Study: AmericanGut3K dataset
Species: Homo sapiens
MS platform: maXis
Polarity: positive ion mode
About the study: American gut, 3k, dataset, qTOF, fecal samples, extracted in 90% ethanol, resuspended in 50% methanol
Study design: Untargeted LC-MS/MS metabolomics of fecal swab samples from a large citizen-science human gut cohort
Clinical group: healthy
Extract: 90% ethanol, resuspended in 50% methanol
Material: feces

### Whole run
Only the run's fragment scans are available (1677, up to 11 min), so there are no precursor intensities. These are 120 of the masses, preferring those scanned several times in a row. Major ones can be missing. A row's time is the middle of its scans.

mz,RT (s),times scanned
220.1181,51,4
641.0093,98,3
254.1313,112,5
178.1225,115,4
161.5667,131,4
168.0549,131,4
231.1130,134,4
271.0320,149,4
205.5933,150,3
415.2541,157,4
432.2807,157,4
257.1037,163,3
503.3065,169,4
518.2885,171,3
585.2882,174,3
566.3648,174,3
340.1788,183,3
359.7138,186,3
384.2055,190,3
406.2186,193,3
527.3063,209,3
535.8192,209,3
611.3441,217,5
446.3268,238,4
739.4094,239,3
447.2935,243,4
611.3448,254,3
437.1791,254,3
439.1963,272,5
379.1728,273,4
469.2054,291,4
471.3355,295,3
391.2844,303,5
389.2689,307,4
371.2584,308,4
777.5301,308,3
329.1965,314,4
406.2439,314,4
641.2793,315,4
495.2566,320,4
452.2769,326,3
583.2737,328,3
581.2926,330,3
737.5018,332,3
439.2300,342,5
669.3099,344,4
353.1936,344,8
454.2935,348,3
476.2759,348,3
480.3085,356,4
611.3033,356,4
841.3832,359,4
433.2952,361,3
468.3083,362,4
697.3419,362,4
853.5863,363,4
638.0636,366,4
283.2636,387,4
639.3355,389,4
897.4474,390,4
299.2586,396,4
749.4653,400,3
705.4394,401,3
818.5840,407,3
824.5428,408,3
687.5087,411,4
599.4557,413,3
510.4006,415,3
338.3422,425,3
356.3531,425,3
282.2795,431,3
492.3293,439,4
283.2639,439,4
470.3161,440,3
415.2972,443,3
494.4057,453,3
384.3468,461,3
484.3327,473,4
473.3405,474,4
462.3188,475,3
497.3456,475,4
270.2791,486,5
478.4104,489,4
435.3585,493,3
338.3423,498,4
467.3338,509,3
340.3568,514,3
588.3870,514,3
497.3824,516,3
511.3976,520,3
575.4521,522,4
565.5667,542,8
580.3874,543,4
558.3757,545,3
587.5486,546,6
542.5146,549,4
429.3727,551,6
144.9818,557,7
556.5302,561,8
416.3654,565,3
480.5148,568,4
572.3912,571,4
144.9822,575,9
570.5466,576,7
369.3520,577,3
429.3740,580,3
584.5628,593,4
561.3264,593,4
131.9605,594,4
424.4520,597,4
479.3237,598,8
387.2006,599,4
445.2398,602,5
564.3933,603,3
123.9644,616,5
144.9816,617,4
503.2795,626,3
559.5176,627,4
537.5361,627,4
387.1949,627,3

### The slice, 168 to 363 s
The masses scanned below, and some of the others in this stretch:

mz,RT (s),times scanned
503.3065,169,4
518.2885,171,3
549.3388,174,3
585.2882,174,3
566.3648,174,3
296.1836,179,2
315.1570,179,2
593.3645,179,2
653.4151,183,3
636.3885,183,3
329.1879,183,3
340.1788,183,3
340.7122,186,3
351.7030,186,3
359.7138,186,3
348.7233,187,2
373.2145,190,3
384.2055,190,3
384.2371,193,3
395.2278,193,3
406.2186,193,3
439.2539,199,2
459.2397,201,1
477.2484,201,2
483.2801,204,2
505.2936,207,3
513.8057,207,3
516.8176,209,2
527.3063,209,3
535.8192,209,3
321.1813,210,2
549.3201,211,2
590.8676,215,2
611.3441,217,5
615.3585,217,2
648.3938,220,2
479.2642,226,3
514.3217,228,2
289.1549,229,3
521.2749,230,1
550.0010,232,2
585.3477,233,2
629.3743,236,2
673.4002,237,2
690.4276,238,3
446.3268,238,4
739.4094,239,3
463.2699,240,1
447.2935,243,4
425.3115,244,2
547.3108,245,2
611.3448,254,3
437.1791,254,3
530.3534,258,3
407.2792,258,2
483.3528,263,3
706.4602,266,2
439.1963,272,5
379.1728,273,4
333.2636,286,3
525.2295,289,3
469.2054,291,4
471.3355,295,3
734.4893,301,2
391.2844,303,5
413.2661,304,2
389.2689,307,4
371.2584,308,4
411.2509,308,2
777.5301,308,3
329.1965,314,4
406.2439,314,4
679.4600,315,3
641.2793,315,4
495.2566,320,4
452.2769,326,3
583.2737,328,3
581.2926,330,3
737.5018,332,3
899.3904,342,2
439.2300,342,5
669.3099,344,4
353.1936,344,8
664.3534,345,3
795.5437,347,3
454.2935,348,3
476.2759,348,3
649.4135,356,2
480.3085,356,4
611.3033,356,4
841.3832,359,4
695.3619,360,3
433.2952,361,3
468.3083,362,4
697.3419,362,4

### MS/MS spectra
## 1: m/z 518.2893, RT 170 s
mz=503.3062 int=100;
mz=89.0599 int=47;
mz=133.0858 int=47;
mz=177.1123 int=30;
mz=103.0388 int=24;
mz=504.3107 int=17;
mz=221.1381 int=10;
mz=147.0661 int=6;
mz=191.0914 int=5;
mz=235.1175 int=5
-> Fragments with one fitting formula: 103.0388 C4H7O3+, 89.0599 C4H9O2+. Possible markers: 89.0599 (polyethylene glycol unit).

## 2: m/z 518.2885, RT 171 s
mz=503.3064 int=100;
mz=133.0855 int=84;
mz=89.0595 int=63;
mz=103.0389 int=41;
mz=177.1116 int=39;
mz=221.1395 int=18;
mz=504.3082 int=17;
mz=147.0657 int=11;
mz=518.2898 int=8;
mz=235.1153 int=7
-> Fragments with one fitting formula: 103.0389 C4H7O3+, 89.0595 C4H9O2+. Possible markers: 89.0595 (polyethylene glycol unit).

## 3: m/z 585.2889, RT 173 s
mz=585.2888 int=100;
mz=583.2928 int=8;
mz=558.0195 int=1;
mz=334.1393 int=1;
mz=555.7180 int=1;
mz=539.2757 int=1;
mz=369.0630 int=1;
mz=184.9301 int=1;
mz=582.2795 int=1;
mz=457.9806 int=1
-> Tentative composition C24H50KO13+. A better scan would help confirm this.

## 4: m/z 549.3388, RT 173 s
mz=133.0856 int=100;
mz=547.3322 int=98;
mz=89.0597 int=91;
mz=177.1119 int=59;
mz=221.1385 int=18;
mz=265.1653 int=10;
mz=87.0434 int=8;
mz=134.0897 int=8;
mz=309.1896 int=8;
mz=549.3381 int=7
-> Tentative composition C24H51O13+. The selected precursor is its M+2 isotope peak.

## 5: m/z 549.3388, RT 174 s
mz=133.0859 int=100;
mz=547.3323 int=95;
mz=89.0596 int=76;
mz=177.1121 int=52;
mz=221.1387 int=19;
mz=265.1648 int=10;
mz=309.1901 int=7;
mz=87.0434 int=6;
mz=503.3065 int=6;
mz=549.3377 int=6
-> Fragments with one fitting formula: 89.0596 C4H9O2+, 87.0434 C4H7O2+. Possible markers: 89.0596 (polyethylene glycol unit).

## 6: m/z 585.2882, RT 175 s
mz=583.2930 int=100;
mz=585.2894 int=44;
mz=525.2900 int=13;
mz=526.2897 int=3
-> Tentative composition C24H50KO13+. A better scan would help confirm this. Some main peaks are unassigned, so the spectrum may be mixed.

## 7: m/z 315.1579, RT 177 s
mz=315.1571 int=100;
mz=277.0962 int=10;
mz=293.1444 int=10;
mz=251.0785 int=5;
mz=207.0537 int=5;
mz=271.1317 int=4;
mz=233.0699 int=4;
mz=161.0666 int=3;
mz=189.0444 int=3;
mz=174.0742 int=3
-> Tentative composition C19H23O4+. A better scan would help confirm this.

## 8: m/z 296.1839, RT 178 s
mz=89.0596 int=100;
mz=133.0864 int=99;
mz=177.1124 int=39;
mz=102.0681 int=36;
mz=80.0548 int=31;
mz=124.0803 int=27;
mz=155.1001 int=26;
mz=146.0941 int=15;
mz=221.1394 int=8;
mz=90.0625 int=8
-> Tentative composition C16H26NO4+. A better scan would help confirm this.

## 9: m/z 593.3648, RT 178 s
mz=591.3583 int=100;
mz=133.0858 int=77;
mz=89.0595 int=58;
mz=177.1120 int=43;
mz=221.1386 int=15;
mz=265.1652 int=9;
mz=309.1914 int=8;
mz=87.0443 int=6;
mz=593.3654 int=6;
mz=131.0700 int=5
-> Fragments with one fitting formula: 89.0595 C4H9O2+, 87.0443 C4H7O2+. Possible markers: 89.0595 (polyethylene glycol unit).

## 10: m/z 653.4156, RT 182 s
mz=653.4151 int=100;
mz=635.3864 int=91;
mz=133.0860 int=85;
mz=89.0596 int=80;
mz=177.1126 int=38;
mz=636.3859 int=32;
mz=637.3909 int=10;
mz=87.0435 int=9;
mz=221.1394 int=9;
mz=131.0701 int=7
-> Fragments with one fitting formula: 89.0596 C4H9O2+, 87.0435 C4H7O2+. Possible markers: 89.0596 (polyethylene glycol unit).

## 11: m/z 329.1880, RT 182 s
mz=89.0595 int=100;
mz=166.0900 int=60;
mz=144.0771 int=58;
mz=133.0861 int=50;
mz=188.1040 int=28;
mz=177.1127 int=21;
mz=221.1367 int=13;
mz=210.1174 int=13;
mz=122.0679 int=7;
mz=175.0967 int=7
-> Tentative composition C19H25N2O3+. A better scan would help confirm this.

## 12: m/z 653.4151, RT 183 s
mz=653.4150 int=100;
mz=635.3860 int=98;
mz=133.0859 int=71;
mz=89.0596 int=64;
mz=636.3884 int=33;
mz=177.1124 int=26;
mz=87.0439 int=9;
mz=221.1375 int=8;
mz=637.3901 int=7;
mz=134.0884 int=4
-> Fragments with one fitting formula: 89.0596 C4H9O2+, 87.0439 C4H7O2+. Possible markers: 89.0596 (polyethylene glycol unit).

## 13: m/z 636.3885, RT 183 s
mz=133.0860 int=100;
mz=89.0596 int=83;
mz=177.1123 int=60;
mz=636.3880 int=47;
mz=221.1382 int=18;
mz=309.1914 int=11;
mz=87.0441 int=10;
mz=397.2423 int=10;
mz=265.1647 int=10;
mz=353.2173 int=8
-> Fragments with one fitting formula: 89.0596 C4H9O2+, 87.0441 C4H7O2+. Possible markers: 89.0596 (polyethylene glycol unit).

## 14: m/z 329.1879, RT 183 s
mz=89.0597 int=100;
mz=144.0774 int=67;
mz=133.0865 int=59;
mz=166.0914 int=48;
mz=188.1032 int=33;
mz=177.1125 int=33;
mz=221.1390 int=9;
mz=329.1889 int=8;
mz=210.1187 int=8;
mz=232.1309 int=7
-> Tentative composition C19H25N2O3+. A better scan would help confirm this.

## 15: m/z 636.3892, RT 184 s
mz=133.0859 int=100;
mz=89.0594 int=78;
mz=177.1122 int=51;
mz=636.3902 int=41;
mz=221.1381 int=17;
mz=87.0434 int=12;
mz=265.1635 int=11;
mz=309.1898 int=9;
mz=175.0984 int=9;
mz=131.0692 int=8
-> Fragments with one fitting formula: 89.0594 C4H9O2+, 87.0434 C4H7O2+. Possible markers: 89.0594 (polyethylene glycol unit).

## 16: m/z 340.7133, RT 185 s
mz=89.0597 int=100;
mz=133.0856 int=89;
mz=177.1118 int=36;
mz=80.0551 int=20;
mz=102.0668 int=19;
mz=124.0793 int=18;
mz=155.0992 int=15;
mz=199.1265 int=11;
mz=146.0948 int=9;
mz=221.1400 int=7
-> Fragments with one fitting formula: 89.0597 C4H9O2+. Possible markers: 89.0597 (polyethylene glycol unit).

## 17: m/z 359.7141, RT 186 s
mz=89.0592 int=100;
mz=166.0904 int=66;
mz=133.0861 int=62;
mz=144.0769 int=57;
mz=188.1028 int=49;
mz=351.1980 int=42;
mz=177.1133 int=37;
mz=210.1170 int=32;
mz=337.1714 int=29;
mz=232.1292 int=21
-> Fragments with one fitting formula: 133.0861 C6H13O3+, 89.0592 C4H9O2+. Possible markers: 133.0861 (polyethylene glycol unit), 89.0592 (polyethylene glycol unit).

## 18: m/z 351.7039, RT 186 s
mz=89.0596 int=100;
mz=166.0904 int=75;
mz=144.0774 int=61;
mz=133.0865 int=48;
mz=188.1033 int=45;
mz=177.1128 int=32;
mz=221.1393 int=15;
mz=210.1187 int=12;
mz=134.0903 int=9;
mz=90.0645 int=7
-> Fragments with one fitting formula: 133.0865 C6H13O3+, 89.0596 C4H9O2+. Possible markers: 133.0865 (polyethylene glycol unit), 89.0596 (polyethylene glycol unit).

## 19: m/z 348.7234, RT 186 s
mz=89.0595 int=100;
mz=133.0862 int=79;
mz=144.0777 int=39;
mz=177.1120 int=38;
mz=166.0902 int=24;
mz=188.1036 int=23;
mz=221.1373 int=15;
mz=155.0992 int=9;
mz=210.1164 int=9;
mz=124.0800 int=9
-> Fragments with one fitting formula: 133.0862 C6H13O3+, 89.0595 C4H9O2+. Possible markers: 133.0862 (polyethylene glycol unit), 89.0595 (polyethylene glycol unit).

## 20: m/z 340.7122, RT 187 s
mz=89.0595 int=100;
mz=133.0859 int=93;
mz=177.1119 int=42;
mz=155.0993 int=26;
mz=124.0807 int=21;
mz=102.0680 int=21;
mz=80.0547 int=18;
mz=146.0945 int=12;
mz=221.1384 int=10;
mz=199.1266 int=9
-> Fragments with one fitting formula: 89.0595 C4H9O2+. Possible markers: 89.0595 (polyethylene glycol unit).

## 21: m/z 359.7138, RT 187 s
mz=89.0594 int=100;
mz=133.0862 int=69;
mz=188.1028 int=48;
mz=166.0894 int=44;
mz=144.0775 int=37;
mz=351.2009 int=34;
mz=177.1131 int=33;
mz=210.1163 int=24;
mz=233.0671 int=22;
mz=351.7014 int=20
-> Fragments with one fitting formula: 133.0862 C6H13O3+, 89.0594 C4H9O2+. Possible markers: 133.0862 (polyethylene glycol unit), 89.0594 (polyethylene glycol unit).

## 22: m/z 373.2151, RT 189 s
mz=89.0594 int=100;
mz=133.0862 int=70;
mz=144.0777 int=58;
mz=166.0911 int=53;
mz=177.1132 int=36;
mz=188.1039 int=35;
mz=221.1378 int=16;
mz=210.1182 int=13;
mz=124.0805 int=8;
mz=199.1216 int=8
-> Probably not a sample metabolite as such: magnesium adduct ion, MgC11H33N4O8+.

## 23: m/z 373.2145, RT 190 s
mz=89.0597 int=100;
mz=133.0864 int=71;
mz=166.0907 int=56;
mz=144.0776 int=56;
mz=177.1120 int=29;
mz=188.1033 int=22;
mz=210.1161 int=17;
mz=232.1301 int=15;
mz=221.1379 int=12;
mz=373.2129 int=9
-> Probably not a sample metabolite as such: magnesium adduct ion, MgC11H33N4O8+.

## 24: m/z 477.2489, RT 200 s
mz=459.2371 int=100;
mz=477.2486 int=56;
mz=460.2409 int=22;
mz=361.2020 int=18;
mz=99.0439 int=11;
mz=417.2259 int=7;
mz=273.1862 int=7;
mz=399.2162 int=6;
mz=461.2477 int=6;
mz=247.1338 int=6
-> C26H37O8+; most likely C26H36O8 as [M+H]+. No structure assigned.
Peak formulas, by exact mass: m/z 99.0439 C5H7O2+; m/z 247.1338 C15H19O3+; m/z 273.1862 C18H25O2+; m/z 361.2020 C21H29O5+; m/z 399.2162 C24H31O5+; m/z 417.2259 C24H33O6+; m/z 459.2371 C26H35O7+; m/z 477.2486 C26H37O8+ precursor

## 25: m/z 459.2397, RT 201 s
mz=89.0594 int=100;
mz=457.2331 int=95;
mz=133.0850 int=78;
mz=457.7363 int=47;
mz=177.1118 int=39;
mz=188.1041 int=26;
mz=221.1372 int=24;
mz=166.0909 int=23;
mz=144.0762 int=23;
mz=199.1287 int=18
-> Tentative composition C26H35O7+. This ion alone may not settle the call.

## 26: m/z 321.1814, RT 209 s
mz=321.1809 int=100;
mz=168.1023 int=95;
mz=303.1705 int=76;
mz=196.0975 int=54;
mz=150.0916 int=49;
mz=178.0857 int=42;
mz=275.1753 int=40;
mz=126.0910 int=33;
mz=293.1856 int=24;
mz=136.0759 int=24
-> C17H25N2O4+; most likely C17H24N2O4 as [M+H]+. No structure assigned.
Peak formulas, by exact mass: m/z 126.0910 C7H12NO+; m/z 136.0759 C8H10NO+; m/z 150.0916 C9H12NO+; m/z 168.1023 C9H14NO2+; m/z 178.0857 C10H12NO2+; m/z 196.0975 C10H14NO3+; m/z 275.1753 C16H23N2O2+; m/z 293.1856 C16H25N2O3+; m/z 303.1705 C17H23N2O3+; m/z 321.1809 C17H25N2O4+ precursor

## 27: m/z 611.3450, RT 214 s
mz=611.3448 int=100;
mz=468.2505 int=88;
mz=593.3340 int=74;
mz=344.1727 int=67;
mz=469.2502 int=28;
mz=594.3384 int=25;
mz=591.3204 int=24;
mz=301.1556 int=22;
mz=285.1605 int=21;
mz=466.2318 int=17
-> C33H47N4O7+; most likely C33H46N4O7 as [M+H]+. No structure assigned.
Peak formulas, by exact mass: m/z 285.1605 C17H21N2O2+; m/z 301.1556 C17H21N2O3+; m/z 344.1727 C19H24N2O4+•; m/z 466.2318 C26H32N3O5+; m/z 469.2502 C30H33N2O3+; m/z 593.3340 C33H45N4O6+; m/z 611.3448 C33H47N4O7+ precursor
Chance of each structure for C33H46N4O7 [M+H]+: CCC1C(C=C2NC(Cc3[nH]c(CC4NC(=O)C(C(C)O)=C4C)c(C)c3CCC(=O)O)=C(CCC(=O)O)C2C)NC(=O)C1C 0.06; CC=C1C(O)NC(Cc2[nH]c(C=c3[nH]c(=C(O)C4NC(=O)C(C)C4CC)c(C)c3CCC(=O)O)c(CCC(=O)O)c2C)C1C 0.06; something else 0.88

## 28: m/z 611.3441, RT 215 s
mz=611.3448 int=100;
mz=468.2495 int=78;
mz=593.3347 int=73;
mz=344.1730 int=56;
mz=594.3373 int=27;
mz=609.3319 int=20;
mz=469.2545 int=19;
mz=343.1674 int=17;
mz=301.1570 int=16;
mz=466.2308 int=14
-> C33H47N4O7+; most likely C33H46N4O7 as [M+H]+. No structure assigned.
Peak formulas, by exact mass: m/z 344.1730 C19H24N2O4+•; m/z 466.2308 C26H32N3O5+; m/z 468.2495 C26H34N3O5+; m/z 593.3347 C33H45N4O6+; m/z 611.3448 C33H47N4O7+ precursor
Chance of each structure for C33H46N4O7 [M+H]+: CCC1C(C=C2NC(Cc3[nH]c(CC4NC(=O)C(C(C)O)=C4C)c(C)c3CCC(=O)O)=C(CCC(=O)O)C2C)NC(=O)C1C 0.06; CC=C1C(O)NC(Cc2[nH]c(C=c3[nH]c(=C(O)C4NC(=O)C(C)C4CC)c(C)c3CCC(=O)O)c(CCC(=O)O)c2C)C1C 0.06; something else 0.88

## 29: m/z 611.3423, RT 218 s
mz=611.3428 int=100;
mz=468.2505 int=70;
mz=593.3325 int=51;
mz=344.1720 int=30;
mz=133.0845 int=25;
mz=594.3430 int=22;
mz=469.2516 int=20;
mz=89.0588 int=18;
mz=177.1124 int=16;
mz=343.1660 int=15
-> C33H47N4O7+; most likely C33H46N4O7 as [M+H]+. No structure assigned.
Peak formulas, by exact mass: m/z 343.1660 C19H23N2O4+; m/z 344.1720 C16H26NO7+; m/z 593.3325 C33H45N4O6+; m/z 594.3430 C33H46N4O6+•; m/z 611.3428 C33H47N4O7+ precursor

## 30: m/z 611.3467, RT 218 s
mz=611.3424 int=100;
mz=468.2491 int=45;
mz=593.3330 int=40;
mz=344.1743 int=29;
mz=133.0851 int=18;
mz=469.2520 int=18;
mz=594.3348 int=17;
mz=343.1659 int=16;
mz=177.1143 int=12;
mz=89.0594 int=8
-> C33H47N4O7+; most likely C33H46N4O7 as [M+H]+. No structure assigned.
Peak formulas, by exact mass: m/z 343.1659 C19H23N2O4+; m/z 344.1743 C22H22N3O+; m/z 468.2491 C26H34N3O5+; m/z 593.3330 C33H45N4O6+; m/z 611.3424 C33H47N4O7+ precursor

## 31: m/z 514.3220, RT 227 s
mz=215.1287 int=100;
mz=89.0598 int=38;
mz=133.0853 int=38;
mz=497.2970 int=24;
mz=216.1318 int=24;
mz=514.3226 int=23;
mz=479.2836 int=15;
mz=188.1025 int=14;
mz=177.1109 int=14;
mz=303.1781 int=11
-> C23H48NO11+; most likely C23H44O11 as [M+NH4]+. No structure assigned.
Peak formulas, by exact mass: m/z 89.0598 C4H9O2+; m/z 133.0853 C6H13O3+; m/z 177.1109 C8H17O4+; m/z 215.1287 C11H19O4+; m/z 479.2836 C23H43O10+; m/z 497.2970 C23H45O11+; m/z 514.3226 C23H48NO11+ precursor
Chance of each structure for C23H44O11 [M+NH4]+: O=C(O)CCCCCCCC(=O)OCCOCCOCCOCCOCCOCCOCCO (in silico) 0.20; something else 0.80

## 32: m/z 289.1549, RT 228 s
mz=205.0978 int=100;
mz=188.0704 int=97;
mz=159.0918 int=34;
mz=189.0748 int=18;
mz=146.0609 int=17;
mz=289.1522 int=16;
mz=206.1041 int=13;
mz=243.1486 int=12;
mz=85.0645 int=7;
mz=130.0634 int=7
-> Formula C16H20N2O3, ion [M+H]+. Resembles Trp-C5:0 (CCCCC(=O)NC(Cc1c[nH]c2ccccc12)C(=O)O) but not peak for peak; possibly an isomer.
Peak formulas, by exact mass: m/z 85.0645 C5H9O+; m/z 146.0609 C9H8NO+; m/z 159.0918 C10H11N2+; m/z 188.0704 C11H10NO2+; m/z 205.0978 C11H13N2O2+; m/z 243.1486 C15H19N2O+; m/z 289.1522 C16H21N2O3+ precursor

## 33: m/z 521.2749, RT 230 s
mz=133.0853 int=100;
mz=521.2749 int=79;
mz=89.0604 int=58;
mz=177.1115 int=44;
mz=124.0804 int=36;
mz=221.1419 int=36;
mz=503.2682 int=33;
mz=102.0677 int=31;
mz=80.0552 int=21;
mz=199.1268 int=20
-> Fragments with one fitting formula: 89.0604 C4H9O2+. Possible markers: 89.0604 (polyethylene glycol unit).

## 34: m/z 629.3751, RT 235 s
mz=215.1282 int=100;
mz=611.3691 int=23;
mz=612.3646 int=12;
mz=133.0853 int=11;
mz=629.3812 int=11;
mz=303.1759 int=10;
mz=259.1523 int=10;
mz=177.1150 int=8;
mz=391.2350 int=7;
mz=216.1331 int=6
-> C29H57O14+; most likely C29H56O14 as [M+H]+. No structure assigned.
Peak formulas, by exact mass: m/z 133.0853 C6H13O3+; m/z 215.1282 C11H19O4+; m/z 259.1523 C13H23O5+; m/z 303.1759 C22H23O+; m/z 391.2350 C19H35O8+; m/z 629.3812 C29H57O14+ precursor
Chance of each structure for C29H56O14 [M+H]+: O=C(O)CCCCCCCC(=O)OCCOCCOCCOCCOCCOCCOCCOCCOCCOCCO (in silico) 0.20; something else 0.80

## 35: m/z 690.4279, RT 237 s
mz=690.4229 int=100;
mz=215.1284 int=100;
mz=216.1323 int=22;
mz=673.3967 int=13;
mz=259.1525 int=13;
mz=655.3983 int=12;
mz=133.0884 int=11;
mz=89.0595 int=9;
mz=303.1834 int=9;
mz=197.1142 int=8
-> C31H64NO15+; most likely C31H60O15 as [M+NH4]+. No structure assigned.
Peak formulas, by exact mass: m/z 89.0595 C4H9O2+; m/z 215.1284 C11H19O4+; m/z 259.1525 C13H23O5+; m/z 673.3967 C31H61O15+; m/z 690.4229 C31H64NO15+ precursor
Chance of each structure for C31H60O15 [M+NH4]+: O=C(O)CCCCCCCC(=O)OCCOCCOCCOCCOCCOCCOCCOCCOCCOCCOCCO (in silico) 0.19; something else 0.81

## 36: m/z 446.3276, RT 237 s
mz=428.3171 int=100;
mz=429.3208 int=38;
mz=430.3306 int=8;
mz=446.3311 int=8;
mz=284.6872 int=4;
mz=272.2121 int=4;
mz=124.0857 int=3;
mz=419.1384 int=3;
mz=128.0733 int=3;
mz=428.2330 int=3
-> Tentative composition C27H44NO4+.
Peak formulas, by exact mass: m/z 428.3171 C27H42NO3+; m/z 446.3311 C27H44NO4+ precursor

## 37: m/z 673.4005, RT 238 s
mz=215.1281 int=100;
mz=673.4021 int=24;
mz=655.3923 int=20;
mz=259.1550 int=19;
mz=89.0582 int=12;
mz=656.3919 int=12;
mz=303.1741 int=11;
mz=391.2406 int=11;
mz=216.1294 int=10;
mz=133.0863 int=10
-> Elutes with scan 35, and together they fit one molecule, C31H60O15, as [M+NH4]+ there and [M+H]+ here. That would make the ion C31H61O15+.
Peak formulas, by exact mass: m/z 133.0863 C6H13O3+; m/z 215.1281 C11H19O4+; m/z 259.1550 C13H23O5+; m/z 303.1741 C22H23O+; m/z 655.3923 C31H59O14+; m/z 673.4021 C31H61O15+ precursor
Chance of each structure for C31H60O15 [M+H]+: O=C(O)CCCCCCCC(=O)OCCOCCOCCOCCOCCOCCOCCOCCOCCOCCOCCO (in silico) 0.22; something else 0.78

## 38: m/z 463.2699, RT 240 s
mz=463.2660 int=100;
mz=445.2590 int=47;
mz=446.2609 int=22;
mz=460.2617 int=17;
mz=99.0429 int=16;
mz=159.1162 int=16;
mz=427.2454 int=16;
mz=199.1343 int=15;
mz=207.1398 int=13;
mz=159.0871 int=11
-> Tentative composition C26H39O7+. A better scan would help confirm this.

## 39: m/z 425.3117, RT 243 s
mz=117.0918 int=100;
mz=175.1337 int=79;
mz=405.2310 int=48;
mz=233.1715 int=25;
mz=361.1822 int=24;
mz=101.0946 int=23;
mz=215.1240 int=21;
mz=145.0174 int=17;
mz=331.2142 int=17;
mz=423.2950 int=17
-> Tentatively PPG (7), CC(O)COC(C)COC(C)COC(C)COC(C)COC(C)COC(C)CO (C21H44O8, [M+H]+).

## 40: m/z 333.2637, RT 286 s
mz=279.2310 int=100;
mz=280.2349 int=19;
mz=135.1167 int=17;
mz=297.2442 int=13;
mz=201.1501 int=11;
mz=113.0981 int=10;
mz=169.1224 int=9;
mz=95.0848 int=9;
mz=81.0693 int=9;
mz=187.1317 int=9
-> C18H37O5+; most likely C18H36O5 as [M+H]+. No structure assigned.
Peak formulas, by exact mass: m/z 81.0693 C6H9+; m/z 95.0848 C7H11+; m/z 135.1167 C10H15+; m/z 169.1224 C10H17O2+; m/z 187.1317 C10H19O3+; m/z 279.2310 C18H31O2+
Chance of each structure for C18H36O5 [M+H]+: 10,11,12-trihydroxyoctadecanoic acid, CCCCCCC(O)C(O)C(O)CCCCCCCCC(=O)O 0.09; 9,11,12-trihydroxyoctadecanoic acid, CCCCCCC(O)C(O)CC(O)CCCCCCCC(=O)O 0.04; 9,10,12-trihydroxyoctadecanoic acid, CCCCCCC(O)CC(O)C(O)CCCCCCCC(=O)O 0.04; Isophloionolic acid, O=C(O)CCCCCCCC(O)C(O)CCCCCCCCO 0.03; something else 0.80

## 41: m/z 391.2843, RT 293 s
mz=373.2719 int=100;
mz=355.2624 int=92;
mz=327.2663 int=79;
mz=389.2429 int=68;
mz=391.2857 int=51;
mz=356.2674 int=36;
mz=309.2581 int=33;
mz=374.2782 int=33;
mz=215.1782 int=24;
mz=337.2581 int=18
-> Tentative: 12-Ketolithocholic acid (C24H38O4, [M+H]+), CC(CCC(=O)O)C1CCC2C3CCC4CC(O)CCC4(C)C3CC(=O)C12C, or a close isomer.
Peak formulas, by exact mass: m/z 215.1782 C16H23+; m/z 309.2581 C23H33+; m/z 327.2663 C23H35O+; m/z 355.2624 C24H35O2+; m/z 373.2719 C24H37O3+; m/z 391.2857 C24H39O4+ precursor

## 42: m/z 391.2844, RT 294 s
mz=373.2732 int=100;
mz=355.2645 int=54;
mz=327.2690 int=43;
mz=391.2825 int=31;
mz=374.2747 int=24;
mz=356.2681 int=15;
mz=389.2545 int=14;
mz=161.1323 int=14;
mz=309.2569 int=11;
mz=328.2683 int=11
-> Level 3: C24H38O4 | [M+H]+ | 12-Ketolithocholic acid or isomer | CC(CCC(=O)O)C1CCC2C3CCC4CC(O)CCC4(C)C3CC(=O)C12C The isomer 3a,7k-chenodeoxy-cholic-acid (CC(CCC(=O)O)C1CCC2C3C(=O)CC4CC(O)CCC4(C)C3CCC12C) fits about as well.
Peak formulas, by exact mass: m/z 161.1323 C12H17+; m/z 309.2569 C23H33+; m/z 327.2690 C23H35O+; m/z 355.2645 C24H35O2+; m/z 373.2732 C24H37O3+; m/z 391.2825 C24H39O4+ precursor

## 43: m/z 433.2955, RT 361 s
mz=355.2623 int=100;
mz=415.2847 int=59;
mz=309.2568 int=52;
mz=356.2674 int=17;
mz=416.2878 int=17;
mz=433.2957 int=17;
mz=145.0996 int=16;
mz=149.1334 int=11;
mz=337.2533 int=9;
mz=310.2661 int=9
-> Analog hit: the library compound | CC(O)C(C)OC(=O)CCC(C)C1CCC2C3CCC4CC(O)CCC4(C)C3CC(=O)C12C | [M+H]+ | delta -30.0470 | -C2H6. (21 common, 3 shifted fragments) Likely C26H40O5, observed as [M+H]+. The formula is firmer than the structure.
Peak formulas, by exact mass: m/z 149.1334 C11H17+; m/z 309.2568 C23H33+; m/z 337.2533 C24H33O+; m/z 415.2847 C26H39O4+; m/z 433.2957 C26H41O5+ precursor

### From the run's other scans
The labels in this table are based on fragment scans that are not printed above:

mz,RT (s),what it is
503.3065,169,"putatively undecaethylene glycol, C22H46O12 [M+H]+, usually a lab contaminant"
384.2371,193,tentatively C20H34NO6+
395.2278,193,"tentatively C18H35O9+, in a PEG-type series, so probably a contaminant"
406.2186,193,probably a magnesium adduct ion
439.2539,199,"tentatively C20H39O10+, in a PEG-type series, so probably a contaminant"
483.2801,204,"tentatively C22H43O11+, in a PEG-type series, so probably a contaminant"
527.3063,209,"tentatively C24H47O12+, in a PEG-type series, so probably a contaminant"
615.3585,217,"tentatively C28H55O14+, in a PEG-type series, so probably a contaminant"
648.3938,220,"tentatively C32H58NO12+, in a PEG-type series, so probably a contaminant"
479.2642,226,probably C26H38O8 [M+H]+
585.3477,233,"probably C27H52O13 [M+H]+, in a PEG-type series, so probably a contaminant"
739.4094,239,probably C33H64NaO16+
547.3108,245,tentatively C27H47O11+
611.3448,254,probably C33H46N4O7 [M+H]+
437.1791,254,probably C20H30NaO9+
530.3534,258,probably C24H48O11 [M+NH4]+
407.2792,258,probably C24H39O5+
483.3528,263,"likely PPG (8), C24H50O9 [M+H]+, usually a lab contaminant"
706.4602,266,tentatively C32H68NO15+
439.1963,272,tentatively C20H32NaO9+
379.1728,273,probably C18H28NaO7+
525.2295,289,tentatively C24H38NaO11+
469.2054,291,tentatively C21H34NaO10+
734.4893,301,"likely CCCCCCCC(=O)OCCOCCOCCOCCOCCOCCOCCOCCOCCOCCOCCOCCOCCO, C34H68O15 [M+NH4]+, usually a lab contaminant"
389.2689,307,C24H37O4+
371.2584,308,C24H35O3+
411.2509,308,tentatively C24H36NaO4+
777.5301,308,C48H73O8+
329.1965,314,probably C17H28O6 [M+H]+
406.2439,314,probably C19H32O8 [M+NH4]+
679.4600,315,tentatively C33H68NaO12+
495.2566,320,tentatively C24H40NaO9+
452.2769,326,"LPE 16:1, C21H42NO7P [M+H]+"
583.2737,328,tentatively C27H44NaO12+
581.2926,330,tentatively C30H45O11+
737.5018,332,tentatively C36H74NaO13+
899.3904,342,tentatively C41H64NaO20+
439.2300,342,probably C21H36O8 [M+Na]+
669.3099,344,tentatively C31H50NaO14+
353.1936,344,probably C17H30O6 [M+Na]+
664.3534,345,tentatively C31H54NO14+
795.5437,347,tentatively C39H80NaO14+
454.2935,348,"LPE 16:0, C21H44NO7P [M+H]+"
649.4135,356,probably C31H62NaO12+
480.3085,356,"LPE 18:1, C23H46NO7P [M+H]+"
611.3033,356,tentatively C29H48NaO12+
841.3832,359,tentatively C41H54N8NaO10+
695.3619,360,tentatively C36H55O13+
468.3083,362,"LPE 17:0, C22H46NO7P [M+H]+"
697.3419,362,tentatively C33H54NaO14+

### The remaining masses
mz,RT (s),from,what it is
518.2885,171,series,"likely an ethoxylated polymer, in a series with steps of C2H4O"
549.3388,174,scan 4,perhaps an isotope peak of C24H51O13+
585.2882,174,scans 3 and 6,tentatively C24H50KO13+
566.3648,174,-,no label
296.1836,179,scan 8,tentatively C16H26NO4+
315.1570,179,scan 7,tentatively C19H23O4+
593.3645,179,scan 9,no label
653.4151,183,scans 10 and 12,no label
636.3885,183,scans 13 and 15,no label
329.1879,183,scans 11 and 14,tentatively C19H25N2O3+
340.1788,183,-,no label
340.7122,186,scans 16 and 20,no label
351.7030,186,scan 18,no label
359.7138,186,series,"likely an ethoxylated polymer, in a series with steps of C2H4O"
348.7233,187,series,"likely an ethoxylated polymer, in a series with steps of C2H4O"
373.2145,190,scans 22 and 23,"probably a magnesium adduct ion, in a PEG-type series, so probably a contaminant"
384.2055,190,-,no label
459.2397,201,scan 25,tentatively C26H35O7+
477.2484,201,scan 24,probably C26H36O8 [M+H]+
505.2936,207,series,"likely an ethoxylated polymer, in a series with steps of C2H4O"
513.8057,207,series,"likely an ethoxylated polymer, in a series with steps of C2H4O"
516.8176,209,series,"likely an ethoxylated polymer, in a series with steps of C2H4O"
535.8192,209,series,"likely an ethoxylated polymer, in a series with steps of C2H4O"
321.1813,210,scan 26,probably C17H24N2O4 [M+H]+
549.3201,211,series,"likely an ethoxylated polymer, in a series with steps of C2H4O"
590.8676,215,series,"likely an ethoxylated polymer, in a series with steps of C2H4O"
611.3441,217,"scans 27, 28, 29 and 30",probably C33H46N4O7 [M+H]+
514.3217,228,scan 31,probably C23H44O11 [M+NH4]+
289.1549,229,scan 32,"tentatively Trp-C5:0 or an isomer, C16H20N2O3 [M+H]+"
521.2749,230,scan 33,no label
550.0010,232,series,"likely an ethoxylated polymer, in a series with steps of C2H4O"
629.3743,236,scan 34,"probably C29H56O14 [M+H]+, in a PEG-type series, so probably a contaminant"
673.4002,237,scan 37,"probably C31H60O15 [M+H]+, in a PEG-type series, so probably a contaminant"
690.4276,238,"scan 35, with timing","probably [M+NH4]+ of the molecule that gives 673.4002 (C31H60O15), in a PEG-type series, so probably a contaminant"
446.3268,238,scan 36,tentatively C27H44NO4+
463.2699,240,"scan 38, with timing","tentatively C26H39O7+, though it may just be [M+K]+ of the molecule that gives 425.3115 (tentatively PPG (7)), usually a lab contaminant"
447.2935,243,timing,"probably [M+Na]+ of the molecule that gives 425.3115 (tentatively PPG (7)), usually a lab contaminant"
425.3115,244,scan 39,"tentatively PPG (7), C21H44O8 [M+H]+, usually a lab contaminant"
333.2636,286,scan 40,probably C18H36O5 [M+H]+
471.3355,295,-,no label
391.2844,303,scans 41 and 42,"tentatively 12-Ketolithocholic acid or an isomer, C24H38O4 [M+H]+"
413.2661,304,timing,probably [M+Na]+ of the molecule that gives 391.2844 (tentatively 12-Ketolithocholic acid or an isomer)
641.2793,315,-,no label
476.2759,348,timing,probably [M+Na]+ of the molecule that gives 454.2935 (LPE 16:0)
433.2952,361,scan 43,probably C26H40O5 [M+H]+

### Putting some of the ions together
- At 237 s, 2 masses probably come from one molecule, C31H60O15, in a PEG-type series, so probably a contaminant: 673.4002 [M+H]+ and 690.4276 [M+NH4]+.
- At 244 s, 2 masses probably come from one molecule, tentatively PPG (7) (C21H44O8), usually a lab contaminant: 425.3115 [M+H]+ and 447.2935 [M+Na]+.
- At 303 s, 2 masses probably come from one molecule, tentatively 12-Ketolithocholic acid or an isomer (C24H38O4): 391.2844 [M+H]+ and 413.2661 [M+Na]+.
- At 348 s, 2 masses probably come from one molecule, LPE 16:0 (C21H44NO7P): 454.2935 [M+H]+ and 476.2759 [M+Na]+.